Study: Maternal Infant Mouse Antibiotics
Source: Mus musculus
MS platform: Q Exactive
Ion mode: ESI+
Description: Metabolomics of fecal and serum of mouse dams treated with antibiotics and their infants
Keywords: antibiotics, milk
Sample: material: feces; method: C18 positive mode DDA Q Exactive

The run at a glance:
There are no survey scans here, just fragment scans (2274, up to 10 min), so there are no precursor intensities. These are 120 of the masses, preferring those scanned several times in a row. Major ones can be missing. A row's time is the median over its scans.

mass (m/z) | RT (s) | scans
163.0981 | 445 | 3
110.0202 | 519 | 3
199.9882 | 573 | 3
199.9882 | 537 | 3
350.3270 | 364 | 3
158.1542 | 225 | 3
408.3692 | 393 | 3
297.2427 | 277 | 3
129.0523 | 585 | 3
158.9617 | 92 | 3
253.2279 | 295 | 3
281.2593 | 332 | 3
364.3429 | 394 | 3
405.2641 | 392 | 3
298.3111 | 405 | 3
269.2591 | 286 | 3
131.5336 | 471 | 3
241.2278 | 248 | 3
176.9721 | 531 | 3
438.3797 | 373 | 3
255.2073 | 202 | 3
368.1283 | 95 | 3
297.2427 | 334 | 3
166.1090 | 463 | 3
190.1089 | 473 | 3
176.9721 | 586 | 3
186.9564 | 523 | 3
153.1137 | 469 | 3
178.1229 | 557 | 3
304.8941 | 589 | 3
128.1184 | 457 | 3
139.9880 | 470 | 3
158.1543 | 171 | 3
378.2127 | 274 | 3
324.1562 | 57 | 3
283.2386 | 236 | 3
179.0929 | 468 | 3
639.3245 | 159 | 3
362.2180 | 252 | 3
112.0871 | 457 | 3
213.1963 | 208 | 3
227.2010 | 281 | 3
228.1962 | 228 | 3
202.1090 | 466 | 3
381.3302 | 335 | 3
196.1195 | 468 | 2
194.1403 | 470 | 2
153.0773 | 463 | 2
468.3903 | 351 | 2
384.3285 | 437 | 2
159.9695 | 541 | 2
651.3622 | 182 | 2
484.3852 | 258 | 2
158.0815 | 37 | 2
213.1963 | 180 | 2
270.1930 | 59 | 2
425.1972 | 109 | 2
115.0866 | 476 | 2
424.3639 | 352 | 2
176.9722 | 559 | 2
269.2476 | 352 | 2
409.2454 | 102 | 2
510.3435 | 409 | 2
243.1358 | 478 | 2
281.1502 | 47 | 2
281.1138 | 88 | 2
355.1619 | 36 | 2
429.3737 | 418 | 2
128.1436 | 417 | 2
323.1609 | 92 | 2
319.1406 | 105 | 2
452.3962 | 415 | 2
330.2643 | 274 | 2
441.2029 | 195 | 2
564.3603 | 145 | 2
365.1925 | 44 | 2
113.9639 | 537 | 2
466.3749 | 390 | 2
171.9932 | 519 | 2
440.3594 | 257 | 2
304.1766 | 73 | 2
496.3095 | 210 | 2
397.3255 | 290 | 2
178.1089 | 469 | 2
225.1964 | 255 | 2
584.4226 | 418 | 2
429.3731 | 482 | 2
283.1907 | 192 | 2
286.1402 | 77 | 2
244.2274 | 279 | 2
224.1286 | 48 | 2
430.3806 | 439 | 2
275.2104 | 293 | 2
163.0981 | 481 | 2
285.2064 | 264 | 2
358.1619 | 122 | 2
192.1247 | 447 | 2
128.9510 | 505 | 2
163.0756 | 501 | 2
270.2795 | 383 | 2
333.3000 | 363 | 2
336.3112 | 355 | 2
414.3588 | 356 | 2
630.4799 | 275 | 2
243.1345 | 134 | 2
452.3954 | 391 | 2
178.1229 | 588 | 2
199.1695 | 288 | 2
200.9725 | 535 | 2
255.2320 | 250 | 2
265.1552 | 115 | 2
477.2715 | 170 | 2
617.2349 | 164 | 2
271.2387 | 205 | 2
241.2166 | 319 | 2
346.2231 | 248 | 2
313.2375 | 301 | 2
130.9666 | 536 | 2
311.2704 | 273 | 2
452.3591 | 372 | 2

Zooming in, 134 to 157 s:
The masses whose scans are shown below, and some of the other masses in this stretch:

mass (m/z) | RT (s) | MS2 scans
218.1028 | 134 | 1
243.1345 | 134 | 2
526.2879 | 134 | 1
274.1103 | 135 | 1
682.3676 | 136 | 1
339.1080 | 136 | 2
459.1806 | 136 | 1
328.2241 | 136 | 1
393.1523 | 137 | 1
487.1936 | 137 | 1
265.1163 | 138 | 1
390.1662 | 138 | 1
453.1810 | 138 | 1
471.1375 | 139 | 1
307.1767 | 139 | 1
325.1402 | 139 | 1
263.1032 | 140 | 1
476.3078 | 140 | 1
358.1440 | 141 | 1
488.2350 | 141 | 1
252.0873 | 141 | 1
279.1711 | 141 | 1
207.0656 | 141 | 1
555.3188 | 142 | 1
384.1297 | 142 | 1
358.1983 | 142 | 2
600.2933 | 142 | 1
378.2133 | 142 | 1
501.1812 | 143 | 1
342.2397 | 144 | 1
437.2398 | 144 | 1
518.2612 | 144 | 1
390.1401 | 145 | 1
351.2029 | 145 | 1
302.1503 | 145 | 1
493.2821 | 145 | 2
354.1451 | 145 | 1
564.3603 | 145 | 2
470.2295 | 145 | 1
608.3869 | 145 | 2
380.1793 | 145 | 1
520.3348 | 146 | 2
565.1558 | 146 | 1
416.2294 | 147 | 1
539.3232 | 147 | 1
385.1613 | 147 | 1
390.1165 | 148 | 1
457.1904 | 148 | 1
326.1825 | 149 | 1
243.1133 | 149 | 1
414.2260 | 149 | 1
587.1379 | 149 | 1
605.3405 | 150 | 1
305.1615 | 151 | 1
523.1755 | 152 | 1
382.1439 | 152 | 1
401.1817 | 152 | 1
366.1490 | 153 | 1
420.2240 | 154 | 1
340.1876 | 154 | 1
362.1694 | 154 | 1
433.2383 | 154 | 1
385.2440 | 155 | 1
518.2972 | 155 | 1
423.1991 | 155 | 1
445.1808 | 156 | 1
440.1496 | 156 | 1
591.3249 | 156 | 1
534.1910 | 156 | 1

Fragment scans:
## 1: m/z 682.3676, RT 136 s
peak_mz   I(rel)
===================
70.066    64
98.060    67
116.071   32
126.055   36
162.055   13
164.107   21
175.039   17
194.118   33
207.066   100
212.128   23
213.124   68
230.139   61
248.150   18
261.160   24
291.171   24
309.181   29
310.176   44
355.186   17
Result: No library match. No confident formula. Low-mass fragments fit 164.107 C10H14NO+, 126.055 C6H8NO2+, 116.071 C5H10NO2+, 98.060 C5H8NO+, 70.066 C4H8N+.

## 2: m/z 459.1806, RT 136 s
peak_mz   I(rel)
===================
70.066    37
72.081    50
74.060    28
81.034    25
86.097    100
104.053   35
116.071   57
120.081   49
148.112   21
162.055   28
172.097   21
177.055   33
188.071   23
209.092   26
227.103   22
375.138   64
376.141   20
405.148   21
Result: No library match. Tentative formulas, best first: C20H31N2O8S+ 0.82. Top candidate: [M+H]+ of C20H30N2O8S. Under C20H31N2O8S+: assigned product ions: 405.148 C20H25N2O5S+, 375.138 C19H23N2O4S+, 227.103 C10H15N2O4+, 209.092 C10H13N2O3+, 188.071 C11H10NO2+, 177.055 C10H9O3+, 172.097 C8H14NO3+, 162.055 C9H8NO2+, 148.112 C10H14N+, 120.081 C8H10N+, 116.071 C5H10NO2+, 104.053 C4H10NS+, 86.097 C5H12N+, 81.034 C5H5O+, 74.060 C3H8NO+, 72.081 C4H10N+, 70.066 C4H8N+. Precursor loses 3 H2O to 405.148.

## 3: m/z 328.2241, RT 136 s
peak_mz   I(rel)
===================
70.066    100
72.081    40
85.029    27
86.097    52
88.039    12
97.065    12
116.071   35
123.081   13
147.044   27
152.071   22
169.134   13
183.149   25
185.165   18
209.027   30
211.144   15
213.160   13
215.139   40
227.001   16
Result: Ion C16H30N3O4+, likely [M+H]+ of C16H29N3O4; structure open. (p = 0.75).
Peak assignments: 215.139: C10H19N2O3+; 213.160: C11H21N2O2+; 211.144: C11H19N2O2+; 185.165: C10H21N2O+; 183.149: C10H19N2O+; 169.134: C9H17N2O+; 152.071: C8H10NO2+; 147.044: C9H7O2+; 123.081: C8H11O+; 116.071: C5H10NO2+; 97.065: C6H9O+; 88.039: C3H6NO2+; 86.097: C5H12N+; 85.029: C4H5O2+; 72.081: C4H10N+; 70.066: C4H8N+
Ranked candidates for C16H29N3O4 [M+H]+: Ile-Pro-Val, CCC(C)C(N)C(=O)N1CCCC1C(=O)NC(C(=O)O)C(C)C, p=8%; Ile-Val-Pro, CCC(C)C(N)C(=O)NC(C(=O)N1CCCC1C(=O)O)C(C)C, p=5%; CCC(C)C(NC(=O)C1CCCN1C(=O)C(N)C(C)C)C(=O)O, p=5%; Val-Ile-Pro, CCC(C)C(NC(=O)C(N)C(C)C)C(=O)N1CCCC1C(=O)O, p=4%; Diprotin B, CC(C)CC(NC(=O)C1CCCN1C(=O)C(N)C(C)C)C(=O)O, p=4%; not listed, p=74%

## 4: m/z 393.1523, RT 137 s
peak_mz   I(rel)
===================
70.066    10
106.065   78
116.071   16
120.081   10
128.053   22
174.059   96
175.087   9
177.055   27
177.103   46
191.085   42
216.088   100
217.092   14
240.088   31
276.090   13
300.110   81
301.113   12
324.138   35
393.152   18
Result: Tentatively COC(=O)NC(C(=O)OC)C(O)Cc1c(C)nc2n(C)c3nc[nH]c3c(=O)n12 (C16H20N6O6, [M+H]+). (p = 0.57). Likely class: Carboxylic acids and derivatives. This scan alone may not settle the call.
Peak assignments: 393.152: C16H21N6O6+ precursor; 300.110: C14H14N5O3+ loss of C2H7NO3; 240.088: C12H10N5O+; 216.088: C10H10N5O+; 177.103: C10H13N2O+; 177.055: C10H9O3+; 175.087: C10H11N2O+; 120.081: C8H10N+; 116.071: C5H10NO2+; 106.065: C7H8N+; 70.066: C4H8N+
Ranked candidates for C16H20N6O6 [M+H]+: COC(=O)NC(C(=O)OC)C(O)Cc1c(C)nc2n(C)c3nc[nH]c3c(=O)n12, p=57%; not listed, p=43%

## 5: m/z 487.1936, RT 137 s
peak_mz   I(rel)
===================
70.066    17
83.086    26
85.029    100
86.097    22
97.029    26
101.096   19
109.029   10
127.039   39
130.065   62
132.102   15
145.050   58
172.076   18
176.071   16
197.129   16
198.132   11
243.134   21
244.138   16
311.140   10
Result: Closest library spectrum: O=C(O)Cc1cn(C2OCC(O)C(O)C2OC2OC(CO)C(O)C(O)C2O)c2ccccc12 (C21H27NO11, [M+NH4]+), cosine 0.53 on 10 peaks; too weak to name it. Tentative formulas, best first: C21H31N2O11+ 0.39. Low-mass fragments fit 145.050 C6H9O4+, 132.102 C6H14NO2+, 130.065 C9H8N+, 127.039 C6H7O3+, 109.029 C6H5O2+, 101.096 C6H13O+, 97.029 C5H5O2+, 86.097 C5H12N+, 85.029 C4H5O2+, 83.086 C6H11+, 70.066 C4H8N+.

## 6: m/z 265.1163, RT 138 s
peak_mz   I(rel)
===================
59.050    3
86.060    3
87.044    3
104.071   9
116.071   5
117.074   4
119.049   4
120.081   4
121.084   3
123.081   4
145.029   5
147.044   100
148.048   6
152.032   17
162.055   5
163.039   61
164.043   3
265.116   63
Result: Ion C11H18N2NaO4+, likely [M+Na]+ of C11H18N2O4; structure open. (p = 0.85). Likely class: Carboxylic acids and derivatives. Another ion of the same compound would help confirm this.
Peak assignments: 265.116: C11H18N2NaO4+ precursor; 163.039: C9H7O3+; 162.055: C9H8NO2+; 152.032: C5H7NNaO3+; 147.044: C9H7O2+; 145.029: C9H5O2+; 119.049: C8H7O+; 116.071: C5H10NO2+; 104.071: C4H10NO2+

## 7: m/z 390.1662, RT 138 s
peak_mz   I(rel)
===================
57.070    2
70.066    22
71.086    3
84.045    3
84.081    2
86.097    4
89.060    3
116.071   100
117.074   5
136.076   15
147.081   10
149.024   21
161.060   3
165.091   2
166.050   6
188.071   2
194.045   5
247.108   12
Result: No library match. Tentative formulas, best first: C19H24N3O6+ 0.62. Top candidate: [M+H]+ of C19H23N3O6. Under C19H24N3O6+: assigned product ions: 247.108 C13H15N2O3+, 194.045 C9H8NO4+, 166.050 C8H8NO3+, 149.024 C8H5O3+, 147.081 C10H11O+, 136.076 C8H10NO+, 116.071 C5H10NO2+, 86.097 C5H12N+, 70.066 C4H8N+.

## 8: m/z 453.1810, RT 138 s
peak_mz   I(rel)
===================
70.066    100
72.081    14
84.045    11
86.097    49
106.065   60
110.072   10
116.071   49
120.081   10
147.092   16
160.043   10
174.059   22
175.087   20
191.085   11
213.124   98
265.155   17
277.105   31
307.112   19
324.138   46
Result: Ion C20H29N4O6S+, likely [M+H]+ of C20H28N4O6S; structure open. (p = 0.91). Likely class: Carboxylic acids and derivatives.
Peak assignments: 324.138: C15H22N3O3S+; 307.112: C15H19N2O3S+; 265.155: C14H21N2O3+; 213.124: C10H17N2O3+; 191.085: C7H15N2O2S+; 175.087: C10H11N2O+; 174.059: C7H12NO2S+; 160.043: C6H10NO2S+; 147.092: C9H11N2+; 120.081: C8H10N+; 116.071: C5H10NO2+; 110.072: C5H8N3+; 106.065: C7H8N+; 86.097: C5H12N+; 84.045: C4H6NO+; 72.081: C4H10N+; 70.066: C4H8N+
Ranked candidates for C20H28N4O6S [M+H]+: CC1(C)SC(CNC(=O)C(NC(=O)CCC(N)C(=O)O)c2ccccc2)NC1C(=O)O (in silico), p=17%; not listed, p=83%

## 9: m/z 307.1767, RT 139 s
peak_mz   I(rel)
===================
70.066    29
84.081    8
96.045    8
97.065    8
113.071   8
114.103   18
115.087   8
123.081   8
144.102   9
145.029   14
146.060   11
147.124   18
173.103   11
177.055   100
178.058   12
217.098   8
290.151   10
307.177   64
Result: The ion is C15H23N4O3+. (p = 1.00). Likely class: Cinnamic acids and derivatives.
Peak assignments: 307.177: C15H23N4O3+ precursor; 290.151: C15H20N3O3+ loss of NH3; 217.098: C12H13N2O2+ loss of C3H10N2O; 177.055: C10H9O3+; 173.103: C6H13N4O2+; 147.124: C5H15N4O+; 146.060: C9H8NO+; 145.029: C9H5O2+; 144.102: C7H14NO2+; 123.081: C8H11O+; 115.087: C5H11N2O+; 114.103: C5H12N3+; 113.071: C5H9N2O+; 97.065: C6H9O+; 96.045: C5H6NO+; 84.081: C5H10N+; 70.066: C4H8N+

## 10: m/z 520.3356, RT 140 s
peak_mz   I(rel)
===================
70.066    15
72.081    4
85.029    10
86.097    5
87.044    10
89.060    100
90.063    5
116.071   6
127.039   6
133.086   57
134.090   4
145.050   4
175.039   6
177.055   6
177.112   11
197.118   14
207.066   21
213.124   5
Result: Likely undecaethylene glycol, OCCOCCOCCOCCOCCOCCOCCOCCOCCOCCOCCO (C22H46O12, [M+NH4]+). (p = 0.77). Likely class: Organooxygen compounds.
Peak assignments: 207.066: C11H11O4+; 197.118: C11H17O3+; 177.112: C8H17O4+ (*CCOCCOCCOCCO); 177.055: C10H9O3+; 175.039: C10H7O3+; 133.086: C6H13O3+ (*CCOCCOCCO); 127.039: C6H7O3+; 89.060: C4H9O2+ (*CCOCCO); 87.044: C4H7O2+; 85.029: C4H5O2+
Ranked candidates for C22H46O12 [M+NH4]+: undecaethylene glycol, OCCOCCOCCOCCOCCOCCOCCOCCOCCOCCOCCO, p=77%; not listed, p=23%

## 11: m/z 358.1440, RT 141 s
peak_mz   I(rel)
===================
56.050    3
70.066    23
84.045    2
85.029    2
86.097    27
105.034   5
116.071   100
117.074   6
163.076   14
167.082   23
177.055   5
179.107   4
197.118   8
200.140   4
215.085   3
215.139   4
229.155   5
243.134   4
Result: Ion C15H24N3O5S+, likely [M+H]+ of C15H23N3O5S; structure open. (p = 0.90).
Peak assignments: 243.134: C11H19N2O4+; 229.155: C11H21N2O3+; 200.140: C9H18N3O2+; 197.118: C11H17O3+; 177.055: C10H9O3+; 167.082: C8H11N2O2+; 163.076: C10H11O2+; 116.071: C5H10NO2+; 105.034: C7H5O+; 86.097: C5H12N+; 70.066: C4H8N+
Ranked candidates: CSCCC(NC(=O)C1CCC(=O)N1)C(=O)N1CCCC1C(=O)O as [M+H]+ (in silico), p=20%; Glu-Met-Pro, CSCCC(NC(=O)C(N)CCC(=O)O)C(=O)N1CCCC1C(=O)O as [M+H-H2O]+, p=5%; not listed, p=75%

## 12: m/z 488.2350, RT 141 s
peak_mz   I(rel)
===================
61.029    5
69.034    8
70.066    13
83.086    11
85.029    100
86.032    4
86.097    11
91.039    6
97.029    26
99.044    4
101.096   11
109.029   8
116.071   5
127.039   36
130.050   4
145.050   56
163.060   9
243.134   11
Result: Ion C19H38NO13+, likely [M+NH4]+ of C19H34O13; structure open. (p = 0.99). Likely class: Fatty Acyls.
Peak assignments: 163.060: C6H11O5+; 145.050: C6H9O4+; 127.039: C6H7O3+; 109.029: C6H5O2+; 101.096: C6H13O+; 99.044: C5H7O2+; 97.029: C5H5O2+; 91.039: C3H7O3+; 85.029: C4H5O2+; 83.086: C6H11+; 69.034: C4H5O+; 61.029: C2H5O2+

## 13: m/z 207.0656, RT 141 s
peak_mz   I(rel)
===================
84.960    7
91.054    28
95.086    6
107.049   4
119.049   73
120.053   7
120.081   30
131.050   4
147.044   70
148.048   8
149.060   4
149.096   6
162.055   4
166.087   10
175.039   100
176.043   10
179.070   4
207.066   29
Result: The ion is best explained as C11H11O4+.
Peak assignments: 207.066: C11H11O4+ precursor; 175.039: C10H7O3+ loss of CH4O; 147.044: C9H7O2+ loss of C2H4O2; 119.049: C8H7O+ loss of C3H4O3; 107.049: C7H7O+; 91.054: C7H7+

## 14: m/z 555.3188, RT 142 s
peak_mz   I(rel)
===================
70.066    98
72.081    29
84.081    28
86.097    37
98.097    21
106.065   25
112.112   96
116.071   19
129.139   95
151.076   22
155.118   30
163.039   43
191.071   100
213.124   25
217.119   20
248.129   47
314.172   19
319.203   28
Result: Ion C30H43N4O6+, likely [M+H]+ of C30H42N4O6; structure open. (p = 0.91).
Peak assignments: 319.203: C18H27N2O3+; 314.172: C14H24N3O5+; 248.129: C14H18NO3+; 217.119: C9H17N2O4+; 213.124: C10H17N2O3+; 191.071: C11H11O3+; 163.039: C9H7O3+; 155.118: C8H15N2O+; 151.076: C9H11O2+; 129.139: C7H17N2+; 116.071: C5H10NO2+; 112.112: C7H14N+; 106.065: C7H8N+; 98.097: C6H12N+; 86.097: C5H12N+; 84.081: C5H10N+; 72.081: C4H10N+; 70.066: C4H8N+

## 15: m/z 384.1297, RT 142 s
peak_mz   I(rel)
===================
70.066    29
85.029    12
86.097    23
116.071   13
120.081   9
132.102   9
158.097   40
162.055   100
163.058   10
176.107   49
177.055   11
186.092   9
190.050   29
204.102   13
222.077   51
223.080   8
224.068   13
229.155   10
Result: Ion C17H22NO9+, likely [M+H]+ of C17H21NO9; structure open. (p = 0.96).
Peak assignments: 224.068: C11H12O5+•; 222.077: C11H12NO4+; 204.102: C12H14NO2+; 190.050: C10H8NO3+; 186.092: C12H12NO+; 177.055: C10H9O3+; 176.107: C11H14NO+; 162.055: C9H8NO2+; 158.097: C11H12N+; 132.102: C6H14NO2+; 120.081: C8H10N+; 116.071: C5H10NO2+; 86.097: C5H12N+; 85.029: C4H5O2+; 70.066: C4H8N+

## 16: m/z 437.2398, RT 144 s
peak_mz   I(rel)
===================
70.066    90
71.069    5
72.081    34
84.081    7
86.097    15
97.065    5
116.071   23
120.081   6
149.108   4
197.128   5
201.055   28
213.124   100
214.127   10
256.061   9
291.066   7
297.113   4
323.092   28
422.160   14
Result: Ion C21H33N4O6+, likely [M+H]+ of C21H32N4O6; structure open. (p = 0.98). Likely class: Polypeptides.
Peak assignments: 297.113: C18H17O4+; 213.124: C10H17N2O3+; 201.055: C12H9O3+; 197.128: C10H17N2O2+; 120.081: C8H10N+; 116.071: C5H10NO2+; 97.065: C6H9O+; 86.097: C5H12N+; 84.081: C5H10N+; 72.081: C4H10N+; 70.066: C4H8N+
Ranked candidates for C21H32N4O6 [M+H]+: CCC(C)C(NC(=O)C1CCC(=O)N1)C(=O)N1CCCC1C(=O)N1CCCC1C(=O)O (in silico), p=5%; CC(C)CC(NC(=O)C1CCC(=O)N1)C(=O)N1CCCC1C(=O)N1CCCC1C(=O)O (in silico), p=5%; not listed, p=90%

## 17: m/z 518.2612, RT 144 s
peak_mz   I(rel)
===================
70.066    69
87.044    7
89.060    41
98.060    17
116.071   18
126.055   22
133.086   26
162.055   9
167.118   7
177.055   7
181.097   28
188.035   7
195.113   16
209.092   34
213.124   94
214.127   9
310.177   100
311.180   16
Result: Ion C25H36N5O7+, likely [M+H]+ of C25H35N5O7; structure open. (p = 0.97).
Peak assignments: 310.177: C15H24N3O4+; 213.124: C10H17N2O3+; 209.092: C10H13N2O3+; 195.113: C10H15N2O2+; 188.035: C10H6NO3+; 181.097: C9H13N2O2+; 177.055: C10H9O3+; 167.118: C9H15N2O+; 162.055: C9H8NO2+; 126.055: C6H8NO2+; 116.071: C5H10NO2+; 98.060: C5H8NO+; 87.044: C4H7O2+; 70.066: C4H8N+

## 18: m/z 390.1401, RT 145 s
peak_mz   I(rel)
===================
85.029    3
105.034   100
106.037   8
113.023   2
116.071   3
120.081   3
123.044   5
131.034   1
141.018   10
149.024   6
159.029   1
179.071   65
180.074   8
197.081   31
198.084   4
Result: Ion C16H24NO10+, likely [M+NH4]+ of C16H20O10; structure open. (p = 0.98). Likely class: Organooxygen compounds.
Peak assignments: 197.081: C10H13O4+; 179.071: C10H11O3+; 149.024: C8H5O3+; 141.018: C6H5O4+; 123.044: C7H7O2+; 105.034: C7H5O+

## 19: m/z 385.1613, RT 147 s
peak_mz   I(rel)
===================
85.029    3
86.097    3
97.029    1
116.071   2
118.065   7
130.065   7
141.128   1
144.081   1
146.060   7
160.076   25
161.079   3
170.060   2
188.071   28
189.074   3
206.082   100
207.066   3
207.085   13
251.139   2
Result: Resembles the [M+NH4]+ spectrum of Cnidioside A (O=C(O)CCc1cc2ccoc2cc1OC1OC(CO)C(O)C(O)C1O, m/z 386.1446); the precursor differs by +HN -O. So [M+NH4]+ of C17H21NO8. The formula is firmer than the structure.
Peak assignments: 207.066: C11H11O4+; 206.082: C11H12NO3+; 188.071: C11H10NO2+; 160.076: C10H10NO+; 146.060: C9H8NO+; 118.065: C8H8N+; 97.029: C5H5O2+; 85.029: C4H5O2+

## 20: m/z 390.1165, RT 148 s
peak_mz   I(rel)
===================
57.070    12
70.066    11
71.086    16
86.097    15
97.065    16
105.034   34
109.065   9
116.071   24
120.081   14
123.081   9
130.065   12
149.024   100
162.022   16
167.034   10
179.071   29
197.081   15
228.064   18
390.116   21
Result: Comes out with scan 19, and together they fit one molecule, C17H21NO8, as [M+NH4]+ there and [M+Na]+ here. The ion is then C17H21NNaO8+.
Peak assignments: 390.116: C17H21NNaO8+ precursor; 228.064: C11H11NNaO3+; 197.081: C10H13O4+; 179.071: C10H11O3+; 167.034: C8H7O4+; 149.024: C8H5O3+; 130.065: C9H8N+; 123.081: C8H11O+; 120.081: C8H10N+; 116.071: C5H10NO2+; 109.065: C7H9O+; 105.034: C7H5O+; 97.065: C6H9O+; 86.097: C5H12N+; 71.086: C5H11+; 70.066: C4H8N+; 57.070: C4H9+

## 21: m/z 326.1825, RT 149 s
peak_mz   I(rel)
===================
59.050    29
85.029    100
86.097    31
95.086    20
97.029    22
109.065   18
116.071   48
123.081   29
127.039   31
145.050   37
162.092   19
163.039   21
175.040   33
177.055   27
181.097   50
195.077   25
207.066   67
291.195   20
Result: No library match. No confident formula. Low-mass fragments fit 123.081 C8H11O+, 116.071 C5H10NO2+, 109.065 C7H9O+, 97.029 C5H5O2+, 95.086 C7H11+, 86.097 C5H12N+, 85.029 C4H5O2+, 59.050 C3H7O+.

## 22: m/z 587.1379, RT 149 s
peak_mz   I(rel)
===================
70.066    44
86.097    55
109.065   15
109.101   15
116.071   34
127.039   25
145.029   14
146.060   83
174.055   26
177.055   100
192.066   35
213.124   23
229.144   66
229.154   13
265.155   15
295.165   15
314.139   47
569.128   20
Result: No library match. No confident formula. Precursor loses H2O to 569.128. Low-mass fragments fit 127.039 C6H7O3+, 116.071 C5H10NO2+, 109.101 C8H13+, 109.065 C7H9O+, 86.097 C5H12N+, 70.066 C4H8N+.

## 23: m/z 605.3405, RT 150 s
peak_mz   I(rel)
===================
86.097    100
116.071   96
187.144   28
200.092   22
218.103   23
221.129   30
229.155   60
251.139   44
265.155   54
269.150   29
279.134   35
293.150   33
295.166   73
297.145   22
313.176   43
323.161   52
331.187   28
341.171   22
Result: Ion C27H49N4O11+, likely [M+H]+ of C27H48N4O11; structure open. (p = 0.91). Likely class: Carboxylic acids and derivatives.
Peak assignments: 341.171: C16H25N2O6+; 331.187: C15H27N2O6+; 323.161: C16H23N2O5+; 313.176: C15H25N2O5+; 297.145: C14H21N2O5+; 295.166: C15H23N2O4+; 293.150: C15H21N2O4+; 279.134: C14H19N2O4+; 269.150: C13H21N2O4+; 265.155: C14H21N2O3+; 251.139: C13H19N2O3+; 229.155: C11H21N2O3+; 221.129: C12H17N2O2+; 218.103: C9H16NO5+; 200.092: C9H14NO4+; 187.144: C9H19N2O2+; 116.071: C5H10NO2+; 86.097: C5H12N+

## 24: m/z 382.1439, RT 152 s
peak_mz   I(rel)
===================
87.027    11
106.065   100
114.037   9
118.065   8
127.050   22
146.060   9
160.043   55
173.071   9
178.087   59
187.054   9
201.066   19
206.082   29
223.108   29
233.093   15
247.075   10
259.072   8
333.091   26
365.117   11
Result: Ion C17H24N3O5S+, likely [M+H]+ of C17H23N3O5S; structure open. (p = 0.80). Likely class: Carboxylic acids and derivatives.
Peak assignments: 365.117: C17H21N2O5S+ loss of NH3; 333.091: C16H17N2O4S+; 259.072: C13H11N2O4+; 247.075: C9H15N2O4S+; 233.093: C12H13N2O3+; 223.108: C11H15N2O3+; 206.082: C11H12NO3+; 201.066: C11H9N2O2+; 178.087: C10H12NO2+; 173.071: C10H9N2O+; 160.043: C6H10NO2S+; 146.060: C9H8NO+; 127.050: C5H7N2O2+; 118.065: C8H8N+; 114.037: C5H8NS+; 106.065: C7H8N+; 87.027: C4H7S+
Ranked candidates for C17H23N3O5S [M+H]+: COC(=O)C(NC(=O)C(N)c1ccccc1)C1NC(C(=O)O)C(C)(C)S1 (in silico), p=14%; not listed, p=86%

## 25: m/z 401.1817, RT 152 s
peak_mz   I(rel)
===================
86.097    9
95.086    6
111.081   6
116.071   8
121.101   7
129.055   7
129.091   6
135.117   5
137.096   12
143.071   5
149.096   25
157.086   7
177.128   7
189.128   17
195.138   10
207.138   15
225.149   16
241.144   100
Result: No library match. Tentative formulas, best first: C19H29O9+ 0.77. Top candidate: [M+H]+ of C19H28O9. Under C19H29O9+: fragment formulas: 241.144 C13H21O4+, 225.149 C13H21O3+, 207.138 C13H19O2+, 195.138 C12H19O2+, 189.128 C13H17O+, 177.128 C12H17O+, 157.086 C8H13O3+, 149.096 C10H13O+, 143.071 C7H11O3+, 137.096 C9H13O+, 135.117 C10H15+, 129.091 C7H13O2+, 129.055 C6H9O3+, 121.101 C9H13+, 111.081 C7H11O+, 95.086 C7H11+. Precursor loses C6H8O6 to 225.149.

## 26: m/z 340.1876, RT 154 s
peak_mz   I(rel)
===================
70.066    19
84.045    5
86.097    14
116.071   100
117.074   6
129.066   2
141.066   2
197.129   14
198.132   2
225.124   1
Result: Tentatively CCC(C)C(NC(=O)C1CCC(=O)N1)C(=O)N1CCCC1C(=O)O or a related isomer (C16H25N3O5, [M+H]+). (p = 0.60).
Peak assignments: 197.129: C10H17N2O2+; 116.071: C5H10NO2+; 86.097: C5H12N+; 84.045: C4H6NO+; 70.066: C4H8N+

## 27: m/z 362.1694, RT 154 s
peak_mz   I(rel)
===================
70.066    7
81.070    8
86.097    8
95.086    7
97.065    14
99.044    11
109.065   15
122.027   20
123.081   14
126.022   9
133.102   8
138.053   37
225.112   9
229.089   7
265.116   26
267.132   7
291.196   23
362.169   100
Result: Appears at about the same time as scan 26, and together they fit one molecule, C16H25N3O5, as [M+H]+ there and [M+Na]+ here. Tentatively CCC(C)C(NC(=O)C1CCC(=O)N1)C(=O)N1CCCC1C(=O)O or a related isomer (C16H25N3O5, [M+Na]+). Another ion of the same compound would help confirm this. (p = 0.55).
Peak assignments: 362.169: C16H25N3NaO5+ precursor; 267.132: C11H20N2NaO4+ loss of C5H5NO; 265.116: C11H18N2NaO4+ loss of C5H7NO; 225.112: C12H17O4+; 138.053: C5H9NNaO2+; 133.102: C10H13+; 123.081: C8H11O+; 109.065: C7H9O+; 99.044: C5H7O2+; 97.065: C6H9O+; 95.086: C7H11+; 86.097: C5H12N+; 81.070: C6H9+; 70.066: C4H8N+

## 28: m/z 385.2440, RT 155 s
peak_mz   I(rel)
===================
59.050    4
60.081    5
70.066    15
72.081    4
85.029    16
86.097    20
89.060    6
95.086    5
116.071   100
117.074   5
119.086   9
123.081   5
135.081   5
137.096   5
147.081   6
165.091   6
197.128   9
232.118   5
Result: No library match. No confident formula. Low-mass fragments fit 137.096 C9H13O+, 123.081 C8H11O+, 119.086 C9H11+, 116.071 C5H10NO2+, 95.086 C7H11+, 89.060 C4H9O2+, 86.097 C5H12N+, 85.029 C4H5O2+, 70.066 C4H8N+, 60.081 C3H10N+.

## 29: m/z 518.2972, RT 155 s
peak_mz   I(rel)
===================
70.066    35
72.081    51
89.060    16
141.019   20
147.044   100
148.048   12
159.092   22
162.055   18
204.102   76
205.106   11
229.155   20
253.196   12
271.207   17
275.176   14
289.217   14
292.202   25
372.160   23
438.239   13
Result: Ion C26H40N5O6+, likely [M+H]+ of C26H39N5O6; structure open. This scan alone may not settle the call. (p = 0.78).
Peak assignments: 438.239: C25H32N3O4+; 292.202: C16H26N3O2+; 289.217: C19H29O2+; 275.176: C16H23N2O2+; 271.207: C19H27O+; 253.196: C19H25+; 229.155: C11H21N2O3+; 204.102: C12H14NO2+; 162.055: C9H8NO2+; 159.092: C10H11N2+; 147.044: C9H7O2+; 141.019: C6H5O4+; 72.081: C4H10N+; 70.066: C4H8N+
Ranked candidates for C26H39N5O6 [M+H]+: CC(C)C(NC(=O)C(N)Cc1ccccc1)C(=O)NC(C(=O)N1CCCC1C(=O)NCC(=O)O)C(C)C (in silico), p=11%; not listed, p=89%

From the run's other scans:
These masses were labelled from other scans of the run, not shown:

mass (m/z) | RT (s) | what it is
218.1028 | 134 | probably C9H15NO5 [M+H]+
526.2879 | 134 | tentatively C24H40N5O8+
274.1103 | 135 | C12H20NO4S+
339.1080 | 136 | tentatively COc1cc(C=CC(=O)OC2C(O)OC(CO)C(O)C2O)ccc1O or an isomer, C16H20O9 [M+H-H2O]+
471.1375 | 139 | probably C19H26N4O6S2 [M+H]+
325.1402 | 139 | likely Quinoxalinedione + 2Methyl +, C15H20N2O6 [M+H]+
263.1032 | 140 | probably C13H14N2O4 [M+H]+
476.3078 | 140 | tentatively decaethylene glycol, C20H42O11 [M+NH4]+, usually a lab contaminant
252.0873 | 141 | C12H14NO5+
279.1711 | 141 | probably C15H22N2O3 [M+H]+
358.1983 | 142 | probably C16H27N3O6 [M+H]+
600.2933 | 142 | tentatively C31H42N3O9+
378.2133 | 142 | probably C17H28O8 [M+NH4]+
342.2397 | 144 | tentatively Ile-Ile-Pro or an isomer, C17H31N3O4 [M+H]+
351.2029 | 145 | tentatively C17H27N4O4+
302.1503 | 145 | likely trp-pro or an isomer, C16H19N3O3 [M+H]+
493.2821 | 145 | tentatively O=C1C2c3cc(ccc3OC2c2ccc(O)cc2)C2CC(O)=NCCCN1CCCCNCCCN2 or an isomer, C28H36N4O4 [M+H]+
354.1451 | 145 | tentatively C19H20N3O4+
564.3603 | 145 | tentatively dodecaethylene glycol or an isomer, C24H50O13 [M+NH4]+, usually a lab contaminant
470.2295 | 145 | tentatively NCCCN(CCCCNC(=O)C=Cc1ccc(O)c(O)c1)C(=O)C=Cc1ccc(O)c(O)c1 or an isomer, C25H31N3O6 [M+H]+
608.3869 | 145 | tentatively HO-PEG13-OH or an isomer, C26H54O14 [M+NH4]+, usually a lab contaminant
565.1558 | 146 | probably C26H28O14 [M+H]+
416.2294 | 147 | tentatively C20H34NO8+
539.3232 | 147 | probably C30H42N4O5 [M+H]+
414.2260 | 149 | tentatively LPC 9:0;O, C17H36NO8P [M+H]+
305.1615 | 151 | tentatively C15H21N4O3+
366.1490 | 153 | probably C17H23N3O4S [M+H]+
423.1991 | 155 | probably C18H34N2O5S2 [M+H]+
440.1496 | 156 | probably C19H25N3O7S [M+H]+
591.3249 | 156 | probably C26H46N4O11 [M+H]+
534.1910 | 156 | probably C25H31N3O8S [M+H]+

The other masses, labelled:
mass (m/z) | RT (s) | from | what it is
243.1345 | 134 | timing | probably [M+H]+ of the molecule that gives 265.1163 (C11H18N2O4)
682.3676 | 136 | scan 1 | no label
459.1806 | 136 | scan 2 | no label
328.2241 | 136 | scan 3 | probably C16H29N3O4 [M+H]+
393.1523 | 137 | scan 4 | tentatively COC(=O)NC(C(=O)OC)C(O)Cc1c(C)nc2n(C)c3nc[nH]c3c(=O)n12, C16H20N6O6 [M+H]+
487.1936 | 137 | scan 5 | no label
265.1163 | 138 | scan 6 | probably C11H18N2O4 [M+Na]+
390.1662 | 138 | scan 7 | no label
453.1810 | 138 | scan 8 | probably C20H28N4O6S [M+H]+
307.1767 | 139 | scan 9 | C15H23N4O3+
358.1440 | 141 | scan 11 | probably C15H23N3O5S [M+H]+
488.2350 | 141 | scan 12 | probably C19H34O13 [M+NH4]+
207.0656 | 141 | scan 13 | C11H11O4+
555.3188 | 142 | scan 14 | probably C30H42N4O6 [M+H]+
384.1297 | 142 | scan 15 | probably C17H21NO9 [M+H]+
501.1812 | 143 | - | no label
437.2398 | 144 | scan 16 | probably C21H32N4O6 [M+H]+
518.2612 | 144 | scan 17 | probably C25H35N5O7 [M+H]+
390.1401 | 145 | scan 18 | probably C16H20O10 [M+NH4]+
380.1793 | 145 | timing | probably [M+Na]+ of the molecule that gives 358.1983 (C16H27N3O6)
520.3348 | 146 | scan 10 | likely undecaethylene glycol, C22H46O12 [M+NH4]+, usually a lab contaminant
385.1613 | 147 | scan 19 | probably C17H21NO8 [M+NH4]+
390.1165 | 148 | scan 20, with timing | probably [M+Na]+ of the molecule that gives 385.1613 (C17H21NO8)
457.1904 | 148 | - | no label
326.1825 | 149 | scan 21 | no label
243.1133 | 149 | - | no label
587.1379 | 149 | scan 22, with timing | probably [M+Na]+ of the molecule that gives 565.1558 (C26H28O14)
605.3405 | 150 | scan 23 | probably C27H48N4O11 [M+H]+
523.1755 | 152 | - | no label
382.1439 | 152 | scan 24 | probably C17H23N3O5S [M+H]+
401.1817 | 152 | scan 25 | no label
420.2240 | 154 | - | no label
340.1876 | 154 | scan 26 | tentatively CCC(C)C(NC(=O)C1CCC(=O)N1)C(=O)N1CCCC1C(=O)O or an isomer, C16H25N3O5 [M+H]+
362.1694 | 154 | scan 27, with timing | probably [M+Na]+ of the molecule that gives 340.1876 (tentatively CCC(C)C(NC(=O)C1CCC(=O)N1)C(=O)N1CCCC1C(=O)O or an isomer)
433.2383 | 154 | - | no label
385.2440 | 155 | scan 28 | no label
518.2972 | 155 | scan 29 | probably C26H39N5O6 [M+H]+
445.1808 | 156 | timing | probably [M+Na]+ of the molecule that gives 423.1991 (C18H34N2O5S2)

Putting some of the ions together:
- At 138 s, 2 masses probably come from one molecule, C11H18N2O4: 265.1163 [M+Na]+ and 243.1345 [M+H]+.
- At 142 s, 2 masses probably come from one molecule, C16H27N3O6: 358.1983 [M+H]+ and 380.1793 [M+Na]+.
- At 146 s, 2 masses probably come from one molecule, C26H28O14: 565.1558 [M+H]+ and 587.1379 [M+Na]+.
- At 147 s, 2 masses probably come from one molecule, C17H21NO8: 385.1613 [M+NH4]+ and 390.1165 [M+Na]+.
- At 154 s, 2 masses probably come from one molecule, tentatively CCC(C)C(NC(=O)C1CCC(=O)N1)C(=O)N1CCCC1C(=O)O or an isomer (C16H25N3O5): 340.1876 [M+H]+ and 362.1694 [M+Na]+.
- At 155 s, 2 masses probably come from one molecule, C18H34N2O5S2: 423.1991 [M+H]+ and 445.1808 [M+Na]+.